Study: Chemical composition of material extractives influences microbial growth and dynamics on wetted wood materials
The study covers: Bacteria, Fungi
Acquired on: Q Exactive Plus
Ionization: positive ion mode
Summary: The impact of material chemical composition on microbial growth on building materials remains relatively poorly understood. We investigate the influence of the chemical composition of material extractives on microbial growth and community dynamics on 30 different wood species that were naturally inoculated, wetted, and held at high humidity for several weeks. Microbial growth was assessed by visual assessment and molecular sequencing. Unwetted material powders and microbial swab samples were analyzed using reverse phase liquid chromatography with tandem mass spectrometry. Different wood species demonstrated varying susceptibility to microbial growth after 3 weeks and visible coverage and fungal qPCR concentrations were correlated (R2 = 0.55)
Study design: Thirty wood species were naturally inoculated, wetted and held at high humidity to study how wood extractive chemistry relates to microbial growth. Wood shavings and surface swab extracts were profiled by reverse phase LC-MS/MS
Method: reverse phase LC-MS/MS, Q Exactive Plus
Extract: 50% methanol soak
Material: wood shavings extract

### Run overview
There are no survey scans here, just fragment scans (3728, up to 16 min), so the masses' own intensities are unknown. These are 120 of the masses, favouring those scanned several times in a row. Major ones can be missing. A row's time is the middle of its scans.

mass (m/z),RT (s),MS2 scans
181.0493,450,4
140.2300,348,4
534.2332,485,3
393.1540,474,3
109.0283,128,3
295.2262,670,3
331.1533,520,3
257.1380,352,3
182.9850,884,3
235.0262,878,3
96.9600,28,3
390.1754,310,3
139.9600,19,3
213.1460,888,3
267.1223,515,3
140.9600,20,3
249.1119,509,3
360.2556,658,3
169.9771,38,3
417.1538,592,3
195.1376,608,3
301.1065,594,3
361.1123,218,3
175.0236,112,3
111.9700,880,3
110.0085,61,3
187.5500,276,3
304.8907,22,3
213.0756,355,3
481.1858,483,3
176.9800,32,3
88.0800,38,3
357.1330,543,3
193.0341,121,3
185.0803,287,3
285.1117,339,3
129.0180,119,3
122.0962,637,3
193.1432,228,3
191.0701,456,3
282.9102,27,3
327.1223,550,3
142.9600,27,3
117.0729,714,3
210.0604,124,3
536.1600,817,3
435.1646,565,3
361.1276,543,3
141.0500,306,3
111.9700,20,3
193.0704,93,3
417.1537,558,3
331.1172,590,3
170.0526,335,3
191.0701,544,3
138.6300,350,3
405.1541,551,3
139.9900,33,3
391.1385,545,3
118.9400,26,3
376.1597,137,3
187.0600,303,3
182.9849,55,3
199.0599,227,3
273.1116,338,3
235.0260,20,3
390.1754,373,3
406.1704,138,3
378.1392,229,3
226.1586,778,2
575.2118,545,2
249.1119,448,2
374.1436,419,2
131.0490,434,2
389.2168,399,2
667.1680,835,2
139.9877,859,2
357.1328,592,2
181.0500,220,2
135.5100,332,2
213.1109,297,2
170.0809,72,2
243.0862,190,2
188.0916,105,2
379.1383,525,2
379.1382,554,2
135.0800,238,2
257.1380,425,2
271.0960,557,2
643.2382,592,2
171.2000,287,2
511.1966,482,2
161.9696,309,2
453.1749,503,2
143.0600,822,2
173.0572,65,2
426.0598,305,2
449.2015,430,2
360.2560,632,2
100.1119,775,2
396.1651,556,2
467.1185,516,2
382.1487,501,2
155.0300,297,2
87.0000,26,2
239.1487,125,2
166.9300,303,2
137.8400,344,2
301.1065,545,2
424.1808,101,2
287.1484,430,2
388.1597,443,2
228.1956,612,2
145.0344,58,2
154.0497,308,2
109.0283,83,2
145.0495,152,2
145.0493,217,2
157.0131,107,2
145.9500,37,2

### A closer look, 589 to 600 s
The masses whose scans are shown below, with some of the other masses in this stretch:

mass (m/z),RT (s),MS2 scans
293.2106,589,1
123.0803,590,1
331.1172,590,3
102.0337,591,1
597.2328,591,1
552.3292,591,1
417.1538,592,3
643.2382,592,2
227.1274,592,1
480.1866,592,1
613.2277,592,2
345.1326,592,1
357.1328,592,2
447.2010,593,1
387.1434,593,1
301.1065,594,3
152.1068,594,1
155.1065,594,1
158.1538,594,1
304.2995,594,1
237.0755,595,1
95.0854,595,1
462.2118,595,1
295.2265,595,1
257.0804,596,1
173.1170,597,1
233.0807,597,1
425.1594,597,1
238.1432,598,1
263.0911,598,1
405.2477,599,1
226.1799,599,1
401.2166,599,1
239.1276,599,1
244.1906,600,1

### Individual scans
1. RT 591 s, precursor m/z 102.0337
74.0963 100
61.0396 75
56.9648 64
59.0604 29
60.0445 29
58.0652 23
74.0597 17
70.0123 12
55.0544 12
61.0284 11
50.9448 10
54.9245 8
No formula scored well. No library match.

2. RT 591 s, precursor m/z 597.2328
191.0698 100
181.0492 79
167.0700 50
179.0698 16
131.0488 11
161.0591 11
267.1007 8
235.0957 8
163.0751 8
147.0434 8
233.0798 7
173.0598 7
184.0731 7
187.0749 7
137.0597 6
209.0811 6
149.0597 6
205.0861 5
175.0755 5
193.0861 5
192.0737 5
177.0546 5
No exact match. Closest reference: HDPP-syringaresinol, COc1cc(C(=O)C(CO)Oc2c(OC)cc(C3OCC4C(c5cc(OC)c(O)c(OC)c5)OCC34)cc2OC)cc(OC)c1O ([M+H]+ 643.2385), shifted by -46.0055 (-CH2O2). Ion C32H37O11+, neutral C32H36O11. Treat the relationship as a lead only.
Annotated peaks:
- 267.1007: C17H15O3+
- 235.0957: C13H15O4+
- 233.0798: C13H13O4+
- 209.0811: C11H13O4+
- 205.0861: C12H13O3+
- 193.0861: C11H13O3+
- 191.0698: C11H11O3+
- 187.0749: C12H11O2+
- 181.0492: C9H9O4+
- 179.0698: C10H11O3+
- 175.0755: C11H11O2+
- 173.0598: C11H9O2+
- 167.0700: C9H11O3+
- 163.0751: C10H11O2+
- 161.0591: C10H9O2+
- 149.0597: C9H9O2+
- 137.0597: C8H9O2+
- 131.0488: C9H7O+

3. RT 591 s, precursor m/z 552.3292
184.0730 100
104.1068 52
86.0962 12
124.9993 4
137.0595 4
Tentatively the lipid LPC 18:2;O2 (C26H50NO9P, [M+H]+). (p = 0.91).
Annotated peaks:
- 184.0730: C5H15NO4P+
- 104.1068: C5H14NO+
- 86.0962: C5H12N+

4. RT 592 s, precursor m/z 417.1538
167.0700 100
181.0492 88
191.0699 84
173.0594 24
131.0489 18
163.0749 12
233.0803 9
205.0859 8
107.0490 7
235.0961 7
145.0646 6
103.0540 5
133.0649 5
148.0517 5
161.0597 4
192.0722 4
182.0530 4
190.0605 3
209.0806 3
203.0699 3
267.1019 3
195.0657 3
Composition C22H25O8+; not identified further. (p = 1.00).
Annotated peaks:
- 235.0961: C13H15O4+
- 233.0803: C13H13O4+
- 205.0859: C12H13O3+
- 191.0699: C11H11O3+
- 181.0492: C9H9O4+
- 173.0594: C11H9O2+
- 167.0700: C9H11O3+
- 163.0749: C10H11O2+
- 161.0597: C10H9O2+
- 145.0646: C10H9O+
- 133.0649: C9H9O+
- 131.0489: C9H7O+
- 107.0490: C7H7O+
- 103.0540: C8H7+

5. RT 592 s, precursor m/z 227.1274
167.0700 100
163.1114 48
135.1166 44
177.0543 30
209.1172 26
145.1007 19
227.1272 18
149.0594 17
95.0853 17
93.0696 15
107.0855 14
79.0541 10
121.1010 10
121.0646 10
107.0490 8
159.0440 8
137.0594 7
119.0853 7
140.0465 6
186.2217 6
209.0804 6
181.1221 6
Ion C12H19O4+, likely [M+H]+ of C12H18O4; structure open. (p = 0.82).
Annotated peaks:
- 227.1272: precursor
- 209.1172: C12H17O3+ loss of H2O
- 181.1221: C11H17O2+ loss of CH2O2
- 167.0700: C9H11O3+ loss of C3H8O
- 163.1114: C11H15O+ loss of CH2O2 + H2O
- 149.0594: C9H9O2+
- 145.1007: C11H13+
- 137.0594: C8H9O2+ loss of C4H10O2
- 135.1166: C10H15+ loss of C2H4O4
- 121.1010: C9H13+
- 121.0646: C8H9O+
- 119.0853: C9H11+
- 107.0855: C8H11+
- 107.0490: C7H7O+
- 95.0853: C7H11+
- 93.0696: C7H9+
- 79.0541: C6H7+

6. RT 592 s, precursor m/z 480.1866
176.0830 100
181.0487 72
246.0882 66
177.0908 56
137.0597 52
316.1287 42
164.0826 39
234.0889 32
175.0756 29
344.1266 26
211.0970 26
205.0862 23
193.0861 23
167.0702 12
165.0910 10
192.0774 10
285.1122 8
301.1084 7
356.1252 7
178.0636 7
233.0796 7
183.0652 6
Probably not a sample metabolite as such: calcium adduct ion, CaC17H34N3O10+. (p = 0.52)

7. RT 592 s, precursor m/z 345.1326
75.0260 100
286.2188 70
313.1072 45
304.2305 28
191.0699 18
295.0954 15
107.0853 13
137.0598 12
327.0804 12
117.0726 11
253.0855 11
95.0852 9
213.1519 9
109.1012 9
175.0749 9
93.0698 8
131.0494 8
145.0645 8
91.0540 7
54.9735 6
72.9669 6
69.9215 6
Tentative composition C19H21O6+. This scan alone may not settle the call. Much of the strong signal is not assigned to this ion.

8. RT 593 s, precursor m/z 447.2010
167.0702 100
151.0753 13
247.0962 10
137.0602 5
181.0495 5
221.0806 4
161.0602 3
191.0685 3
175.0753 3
Tentative composition C24H31O8+. (p = 0.73).
Annotated peaks:
- 247.0962: C14H15O4+
- 221.0806: C12H13O4+
- 181.0495: C9H9O4+
- 167.0702: C9H11O3+
- 151.0753: C9H11O2+
- 137.0602: C8H9O2+
Possible structures for C24H30O8 [M+H]+ (probability):
- COc1cc(C2OCC3(C)C(c4cc(OC)c(O)c(OC)c4)OCC23C)cc(OC)c1O (20%)
- something else (80%)

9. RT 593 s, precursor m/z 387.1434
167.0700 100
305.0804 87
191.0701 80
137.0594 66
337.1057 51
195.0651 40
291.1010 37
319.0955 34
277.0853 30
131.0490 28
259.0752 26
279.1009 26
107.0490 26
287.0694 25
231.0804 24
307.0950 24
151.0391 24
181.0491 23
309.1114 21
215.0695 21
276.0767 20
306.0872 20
Composition C21H23O7+; not identified further. (p = 1.00).
Annotated peaks:
- 337.1057: C20H17O5+
- 319.0955: C20H15O4+
- 309.1114: C19H17O4+ loss of C2H6O3
- 307.0950: C19H15O4+
- 306.0872: C19H14O4+•
- 305.0804: C19H13O4+
- 291.1010: C19H15O3+
- 287.0694: C19H11O3+
- 279.1009: C18H15O3+
- 277.0853: C18H13O3+
- 276.0767: C18H12O3+•
- 259.0752: C18H11O2+
- 215.0695: C13H11O3+
- 195.0651: C10H11O4+
- 191.0701: C11H11O3+
- 181.0491: C9H9O4+
- 167.0700: C9H11O3+
- 151.0391: C8H7O3+
- 137.0594: C8H9O2+
- 131.0490: C9H7O+
- 107.0490: C7H7O+

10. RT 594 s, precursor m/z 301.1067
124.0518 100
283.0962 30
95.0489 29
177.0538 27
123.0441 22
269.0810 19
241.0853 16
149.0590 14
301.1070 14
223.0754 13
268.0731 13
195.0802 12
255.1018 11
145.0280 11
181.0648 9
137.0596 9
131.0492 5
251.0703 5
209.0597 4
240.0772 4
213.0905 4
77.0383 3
Ion C17H17O5+, likely [M+H]+ of C17H16O5; structure open. (p = 0.86).
Annotated peaks:
- 301.1070: precursor
- 283.0962: C17H15O4+ loss of H2O
- 269.0810: C16H13O4+ loss of CH4O
- 268.0731: C16H12O4+•
- 255.1018: C16H15O3+ loss of CH2O2
- 251.0703: C16H11O3+
- 241.0853: C15H13O3+ loss of C2H4O2
- 223.0754: C15H11O2+ loss of C2H6O3
- 213.0905: C14H13O2+ loss of C3H4O3
- 209.0597: C14H9O2+ loss of C3H8O3
- 195.0802: C14H11O+
- 181.0648: C13H9O+
- 177.0538: C10H9O3+
- 149.0590: C9H9O2+
- 145.0280: C9H5O2+
- 137.0596: C8H9O2+
- 131.0492: C9H7O+
- 124.0518: C7H8O2+•
- 123.0441: C7H7O2+
- 95.0489: C6H7O+
Possible structures for C17H16O5 [M+H]+ (probability):
- COc1cc(C=C(C=O)Oc2ccccc2OC)ccc1O (42%)
- 2,3-bis(4-hydroxy-3-methoxyphenyl)prop-2-enal, COc1cc(C=C(C=O)c2ccc(O)c(OC)c2)ccc1O (3%)
- something else (55%)

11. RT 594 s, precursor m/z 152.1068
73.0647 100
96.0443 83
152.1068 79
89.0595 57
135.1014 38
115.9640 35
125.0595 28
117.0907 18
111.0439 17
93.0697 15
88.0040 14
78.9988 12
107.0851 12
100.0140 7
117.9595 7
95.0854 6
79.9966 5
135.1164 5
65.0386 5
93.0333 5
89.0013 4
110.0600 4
Composition C9H14NO+; not identified further.

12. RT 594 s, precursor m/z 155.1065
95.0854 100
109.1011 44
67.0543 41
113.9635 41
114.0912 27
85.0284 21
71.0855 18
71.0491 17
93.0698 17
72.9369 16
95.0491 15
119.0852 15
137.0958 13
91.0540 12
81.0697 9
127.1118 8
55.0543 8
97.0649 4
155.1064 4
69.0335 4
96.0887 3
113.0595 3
Composition C9H15O2+; not identified further. (p = 1.00).
Annotated peaks:
- 155.1064: precursor
- 137.0958: C9H13O+ loss of H2O
- 127.1118: C8H15O+ loss of CO
- 119.0852: C9H11+ loss of 2 H2O
- 109.1011: C8H13+ loss of CH2O2
- 95.0854: C7H11+ loss of C2H4O2
- 95.0491: C6H7O+ loss of C3H8O
- 93.0698: C7H9+ loss of C2H6O2
- 91.0540: C7H7+
- 85.0284: C4H5O2+ loss of C5H10
- 81.0697: C6H9+ loss of C3H6O2
- 71.0855: C5H11+ loss of C4H4O2
- 71.0491: C4H7O+ loss of C5H8O
- 67.0543: C5H7+ loss of C4H8O2
- 55.0543: C4H7+
Possible structures (probability):
- 5-pentyl-3H-furan-2-one, CCCCCC1=CCC(=O)O1 as [M+H]+ (8%)
- 4-oxononanoic acid, CCCCCC(=O)CCC(=O)O as [M+H-H2O]+ (6%)
- something else (86%)

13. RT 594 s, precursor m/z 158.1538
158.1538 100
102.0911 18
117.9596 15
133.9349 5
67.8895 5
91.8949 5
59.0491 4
Ion C9H20NO+, likely [M+H]+ of C9H19NO; structure open.

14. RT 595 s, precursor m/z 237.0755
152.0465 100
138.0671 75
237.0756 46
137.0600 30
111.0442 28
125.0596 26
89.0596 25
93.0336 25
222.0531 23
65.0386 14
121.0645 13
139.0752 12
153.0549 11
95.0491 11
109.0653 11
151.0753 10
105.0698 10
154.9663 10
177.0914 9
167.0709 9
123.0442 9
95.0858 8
Composition C12H13O5+; not identified further. (p = 0.98).
Annotated peaks:
- 237.0756: precursor
- 222.0531: C11H10O5+•
- 167.0709: C9H11O3+ loss of C3H2O2
- 153.0549: C8H9O3+ loss of C4H4O2
- 152.0465: C8H8O3+•
- 151.0753: C9H11O2+ loss of C3H2O3
- 139.0752: C8H11O2+ loss of C4H2O3
- 138.0671: C8H10O2+•
- 137.0600: C8H9O2+
- 125.0596: C7H9O2+
- 123.0442: C7H7O2+
- 121.0645: C8H9O+
- 111.0442: C6H7O2+
- 109.0653: C7H9O+
- 105.0698: C8H9+
- 95.0491: C6H7O+
- 93.0336: C6H5O+
- 89.0596: C4H9O2+
- 65.0386: C5H5+

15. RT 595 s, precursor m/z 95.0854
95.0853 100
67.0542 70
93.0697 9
Composition C7H11+; not identified further. (p = 0.90).
Annotated peaks:
- 95.0853: precursor
- 67.0542: C5H7+ loss of C2H4

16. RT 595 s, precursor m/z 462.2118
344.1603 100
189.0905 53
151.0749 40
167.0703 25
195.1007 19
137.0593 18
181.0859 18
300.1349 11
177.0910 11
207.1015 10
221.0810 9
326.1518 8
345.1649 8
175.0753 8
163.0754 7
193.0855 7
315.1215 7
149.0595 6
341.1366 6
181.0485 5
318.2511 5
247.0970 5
Ion C24H32NO8+, likely [M+NH4]+ of C24H28O8; structure open. (p = 0.84).
Annotated peaks:
- 344.1603: C20H24O5+•
- 341.1366: C20H21O5+
- 326.1518: C23H20NO+
- 315.1215: C18H19O5+
- 300.1349: C18H20O4+•
- 247.0970: C14H15O4+
- 221.0810: C12H13O4+
- 207.1015: C12H15O3+
- 195.1007: C11H15O3+
- 193.0855: C11H13O3+
- 189.0905: C12H13O2+
- 181.0859: C10H13O3+
- 181.0485: C9H9O4+
- 177.0910: C11H13O2+
- 175.0753: C11H11O2+
- 167.0703: C9H11O3+
- 163.0754: C10H11O2+
- 151.0749: C9H11O2+
- 149.0595: C9H9O2+
- 137.0593: C8H9O2+

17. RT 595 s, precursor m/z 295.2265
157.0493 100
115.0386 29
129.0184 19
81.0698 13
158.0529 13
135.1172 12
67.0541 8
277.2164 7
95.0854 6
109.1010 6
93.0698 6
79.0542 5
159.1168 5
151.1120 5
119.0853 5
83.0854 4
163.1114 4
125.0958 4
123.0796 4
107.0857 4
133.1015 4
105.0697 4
Tentative composition C18H31O3+. Much of the strong signal is not assigned to this ion.

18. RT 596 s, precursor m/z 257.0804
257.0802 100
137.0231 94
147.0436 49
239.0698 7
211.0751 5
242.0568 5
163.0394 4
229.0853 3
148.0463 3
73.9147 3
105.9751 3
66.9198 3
isoliquiritigenin, C15H12O4, [M+H]+, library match (level 2). SMILES O=C(C=Cc1ccc(O)cc1)c1ccc(O)cc1O The isomer Liquiritigenin (O=C1CC(c2ccc(O)cc2)Oc2cc(O)ccc21) fits about as well.
Annotated peaks:
- 257.0802: precursor
- 239.0698: C15H11O3+ loss of H2O
- 211.0751: C14H11O2+ loss of CH2O2
- 163.0394: C9H7O3+ loss of C6H6O
- 147.0436: C9H7O2+
- 137.0231: C7H5O3+

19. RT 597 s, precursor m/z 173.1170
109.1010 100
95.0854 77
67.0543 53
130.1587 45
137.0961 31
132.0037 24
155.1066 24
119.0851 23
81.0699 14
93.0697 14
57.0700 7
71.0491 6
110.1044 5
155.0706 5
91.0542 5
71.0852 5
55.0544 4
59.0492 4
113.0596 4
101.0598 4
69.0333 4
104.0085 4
Ion C9H17O3+, likely [M+H]+ of C9H16O3; structure open. (p = 0.96).
Annotated peaks:
- 155.1066: C9H15O2+ loss of H2O
- 137.0961: C9H13O+ loss of 2 H2O
- 119.0851: C9H11+ loss of 3 H2O
- 113.0596: C6H9O2+ loss of C3H8O
- 109.1010: C8H13+ loss of CH2O2 + H2O
- 101.0598: C5H9O2+ loss of C4H8O
- 95.0854: C7H11+ loss of C2H6O3
- 93.0697: C7H9+
- 91.0542: C7H7+
- 81.0699: C6H9+ loss of C3H8O3
- 71.0852: C5H11+
- 71.0491: C4H7O+
- 69.0333: C4H5O+
- 67.0543: C5H7+
- 59.0492: C3H7O+
- 57.0700: C4H9+
- 55.0544: C4H7+

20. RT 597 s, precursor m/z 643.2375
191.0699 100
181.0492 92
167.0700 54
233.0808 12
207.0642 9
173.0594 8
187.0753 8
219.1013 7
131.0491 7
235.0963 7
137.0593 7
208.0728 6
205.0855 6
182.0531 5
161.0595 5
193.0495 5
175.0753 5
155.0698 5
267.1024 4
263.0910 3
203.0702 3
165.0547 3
C33H38O13, seen as [M+H]+. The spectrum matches HDPP-syringaresinol, c1c(C2OCC3C(c4cc(OC)c(OC(CO)C(=O)c5cc(OC)c(O)c(OC)c5)c(OC)c4)OCC23)cc(OC)c(O)c1OC (MSI level 2).
Annotated peaks:
- 267.1024: C17H15O3+
- 263.0910: C14H15O5+
- 235.0963: C13H15O4+
- 233.0808: C13H13O4+
- 219.1013: C13H15O3+
- 207.0642: C11H11O4+
- 205.0855: C12H13O3+
- 203.0702: C12H11O3+
- 191.0699: C11H11O3+
- 187.0753: C12H11O2+
- 181.0492: C9H9O4+
- 175.0753: C11H11O2+
- 173.0594: C11H9O2+
- 167.0700: C9H11O3+
- 165.0547: C9H9O3+
- 161.0595: C10H9O2+
- 155.0698: C8H11O3+
- 137.0593: C8H9O2+
- 131.0491: C9H7O+

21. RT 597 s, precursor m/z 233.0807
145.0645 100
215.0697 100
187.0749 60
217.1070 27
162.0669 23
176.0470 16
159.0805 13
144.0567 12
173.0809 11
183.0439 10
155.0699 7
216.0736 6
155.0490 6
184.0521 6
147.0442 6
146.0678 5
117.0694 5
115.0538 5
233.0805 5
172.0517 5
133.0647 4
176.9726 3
Ion C13H13O4+, likely [M+H]+ of C13H12O4; structure open. (p = 0.92).
Annotated peaks:
- 233.0805: precursor
- 215.0697: C13H11O3+ loss of H2O
- 187.0749: C12H11O2+ loss of CH2O2
- 183.0439: C12H7O2+
- 176.0470: C10H8O3+•
- 162.0669: C10H10O2+•
- 159.0805: C11H11O+ loss of C2H2O3
- 155.0490: C11H7O+ loss of C2H6O3
- 147.0442: C9H7O2+ loss of C4H6O2
- 145.0645: C10H9O+ loss of C3H4O3
- 144.0567: C10H8O+•
- 117.0694: C9H9+
- 115.0538: C9H7+

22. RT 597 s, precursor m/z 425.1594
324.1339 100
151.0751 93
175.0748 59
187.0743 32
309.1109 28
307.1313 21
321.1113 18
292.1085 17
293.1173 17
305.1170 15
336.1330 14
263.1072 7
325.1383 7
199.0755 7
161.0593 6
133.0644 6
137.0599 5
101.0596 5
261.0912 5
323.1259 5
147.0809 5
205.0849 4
Tentative composition C24H25O7+. (p = 0.63).
Annotated peaks:
- 324.1339: C20H20O4+•
- 323.1259: C20H19O4+
- 321.1113: C20H17O4+
- 309.1109: C19H17O4+
- 307.1313: C20H19O3+
- 305.1170: C20H17O3+
- 293.1173: C19H17O3+
- 292.1085: C19H16O3+•
- 263.1072: C18H15O2+
- 261.0912: C18H13O2+
- 205.0849: C12H13O3+
- 199.0755: C13H11O2+
- 187.0743: C12H11O2+
- 175.0748: C11H11O2+
- 161.0593: C10H9O2+
- 151.0751: C9H11O2+
- 147.0809: C10H11O+
- 137.0599: C8H9O2+
- 133.0644: C9H9O+
- 101.0596: C5H9O2+

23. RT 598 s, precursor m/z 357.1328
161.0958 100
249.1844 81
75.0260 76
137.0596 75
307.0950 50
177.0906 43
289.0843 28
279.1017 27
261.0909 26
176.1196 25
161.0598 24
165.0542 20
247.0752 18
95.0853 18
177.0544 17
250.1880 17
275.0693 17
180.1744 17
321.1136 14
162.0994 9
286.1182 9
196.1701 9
Ion C20H21O6+, likely [M+H]+ of C20H20O6; structure open. (p = 0.82).
Annotated peaks:
- 307.0950: C19H15O4+
- 289.0843: C19H13O3+
- 279.1017: C18H15O3+ loss of C2H6O3
- 275.0693: C18H11O3+
- 261.0909: C18H13O2+
- 247.0752: C17H11O2+
- 177.0906: C11H13O2+
- 177.0544: C10H9O3+
- 176.1196: C12H16O+•
- 165.0542: C9H9O3+
- 161.0958: C11H13O+
- 161.0598: C10H9O2+
- 137.0596: C8H9O2+
- 95.0853: C7H11+
Possible structures for C20H20O6 [M+H]+ (probability):
- Balanophonin, COc1cc(C2Oc3c(OC)cc(C=CC=O)cc3C2CO)ccc1O (22%)
- Acutissimalignan b, COc1cc(C=C2C(=O)OCC2Cc2ccc(O)c(OC)c2)ccc1O (4%)
- Conidendrin, COc1cc(C2c3cc(O)c(OC)cc3CC3C(=O)OCC32)ccc1O (3%)
- COc1cc2c(cc1O)-c1c(OC)cc(C=CC=O)cc1C(CO)C2O (3%)
- something else (68%)

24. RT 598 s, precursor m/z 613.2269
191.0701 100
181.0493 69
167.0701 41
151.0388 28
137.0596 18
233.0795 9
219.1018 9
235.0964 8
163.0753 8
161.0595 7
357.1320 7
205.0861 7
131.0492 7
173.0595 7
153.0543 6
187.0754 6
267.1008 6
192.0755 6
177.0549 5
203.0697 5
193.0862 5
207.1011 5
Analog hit: HDPP-syringaresinol | COc1cc(C(=O)C(CO)Oc2c(OC)cc(C3OCC4C(c5cc(OC)c(O)c(OC)c5)OCC34)cc2OC)cc(OC)c1O | [M+H]+ | delta -30.0106 | -CH2O. Likely C32H36O12, observed as [M+H]+. The formula is firmer than the structure.
Annotated peaks:
- 357.1320: C20H21O6+
- 267.1008: C17H15O3+
- 235.0964: C13H15O4+
- 233.0795: C13H13O4+
- 219.1018: C13H15O3+
- 205.0861: C12H13O3+
- 203.0697: C12H11O3+
- 193.0862: C11H13O3+
- 191.0701: C11H11O3+
- 187.0754: C12H11O2+
- 181.0493: C9H9O4+
- 177.0549: C10H9O3+
- 173.0595: C11H9O2+
- 167.0701: C9H11O3+
- 163.0753: C10H11O2+
- 161.0595: C10H9O2+
- 153.0543: C8H9O3+
- 151.0388: C8H7O3+
- 137.0596: C8H9O2+
- 131.0492: C9H7O+

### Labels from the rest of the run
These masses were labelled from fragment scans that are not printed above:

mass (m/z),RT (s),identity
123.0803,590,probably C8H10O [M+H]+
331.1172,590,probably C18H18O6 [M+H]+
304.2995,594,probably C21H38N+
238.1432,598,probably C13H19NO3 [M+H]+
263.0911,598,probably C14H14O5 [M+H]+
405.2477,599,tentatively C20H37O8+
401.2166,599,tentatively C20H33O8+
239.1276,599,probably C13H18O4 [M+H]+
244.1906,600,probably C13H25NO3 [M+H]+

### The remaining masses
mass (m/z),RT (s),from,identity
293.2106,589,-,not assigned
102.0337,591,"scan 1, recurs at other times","not assigned (perhaps background, or a peak's tail)"
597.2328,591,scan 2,probably C32H36O11 [M+H]+
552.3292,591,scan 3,"tentatively LPC 18:2;O2, C26H50NO9P [M+H]+"
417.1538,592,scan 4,C22H25O8+
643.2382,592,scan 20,"putatively HDPP-syringaresinol, C33H38O13 [M+H]+"
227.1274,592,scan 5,probably C12H18O4 [M+H]+
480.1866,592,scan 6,probably a calcium adduct ion
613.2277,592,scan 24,probably C32H36O12 [M+H]+
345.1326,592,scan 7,tentatively C19H21O6+ (the spectrum may be mixed)
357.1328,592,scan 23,probably C20H20O6 [M+H]+
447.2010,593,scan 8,tentatively C24H31O8+
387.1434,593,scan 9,C21H23O7+
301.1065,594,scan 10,probably C17H16O5 [M+H]+
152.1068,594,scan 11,probably C9H14NO+
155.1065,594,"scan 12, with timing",probably [M+H-H2O]+ of the molecule that gives 173.1170 (C9H16O3)
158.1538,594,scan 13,probably C9H19NO [M+H]+
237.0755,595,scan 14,C12H13O5+
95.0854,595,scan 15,C7H11+
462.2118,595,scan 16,probably C24H28O8 [M+NH4]+
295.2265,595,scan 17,tentatively C18H31O3+ (the spectrum may be mixed)
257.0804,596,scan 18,"putatively isoliquiritigenin or an isomer, C15H12O4 [M+H]+"
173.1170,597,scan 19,probably C9H16O3 [M+H]+
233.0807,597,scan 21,probably C13H12O4 [M+H]+
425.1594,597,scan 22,tentatively C24H25O7+
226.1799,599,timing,probably [M+H-H2O]+ of the molecule that gives 244.1906 (C13H25NO3)

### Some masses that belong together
- At 597 s, 2 masses probably come from one molecule, C9H16O3: 173.1170 [M+H]+ and 155.1065 [M+H-H2O]+.
- At 600 s, 2 masses probably come from one molecule, C13H25NO3: 244.1906 [M+H]+ and 226.1799 [M+H-H2O]+.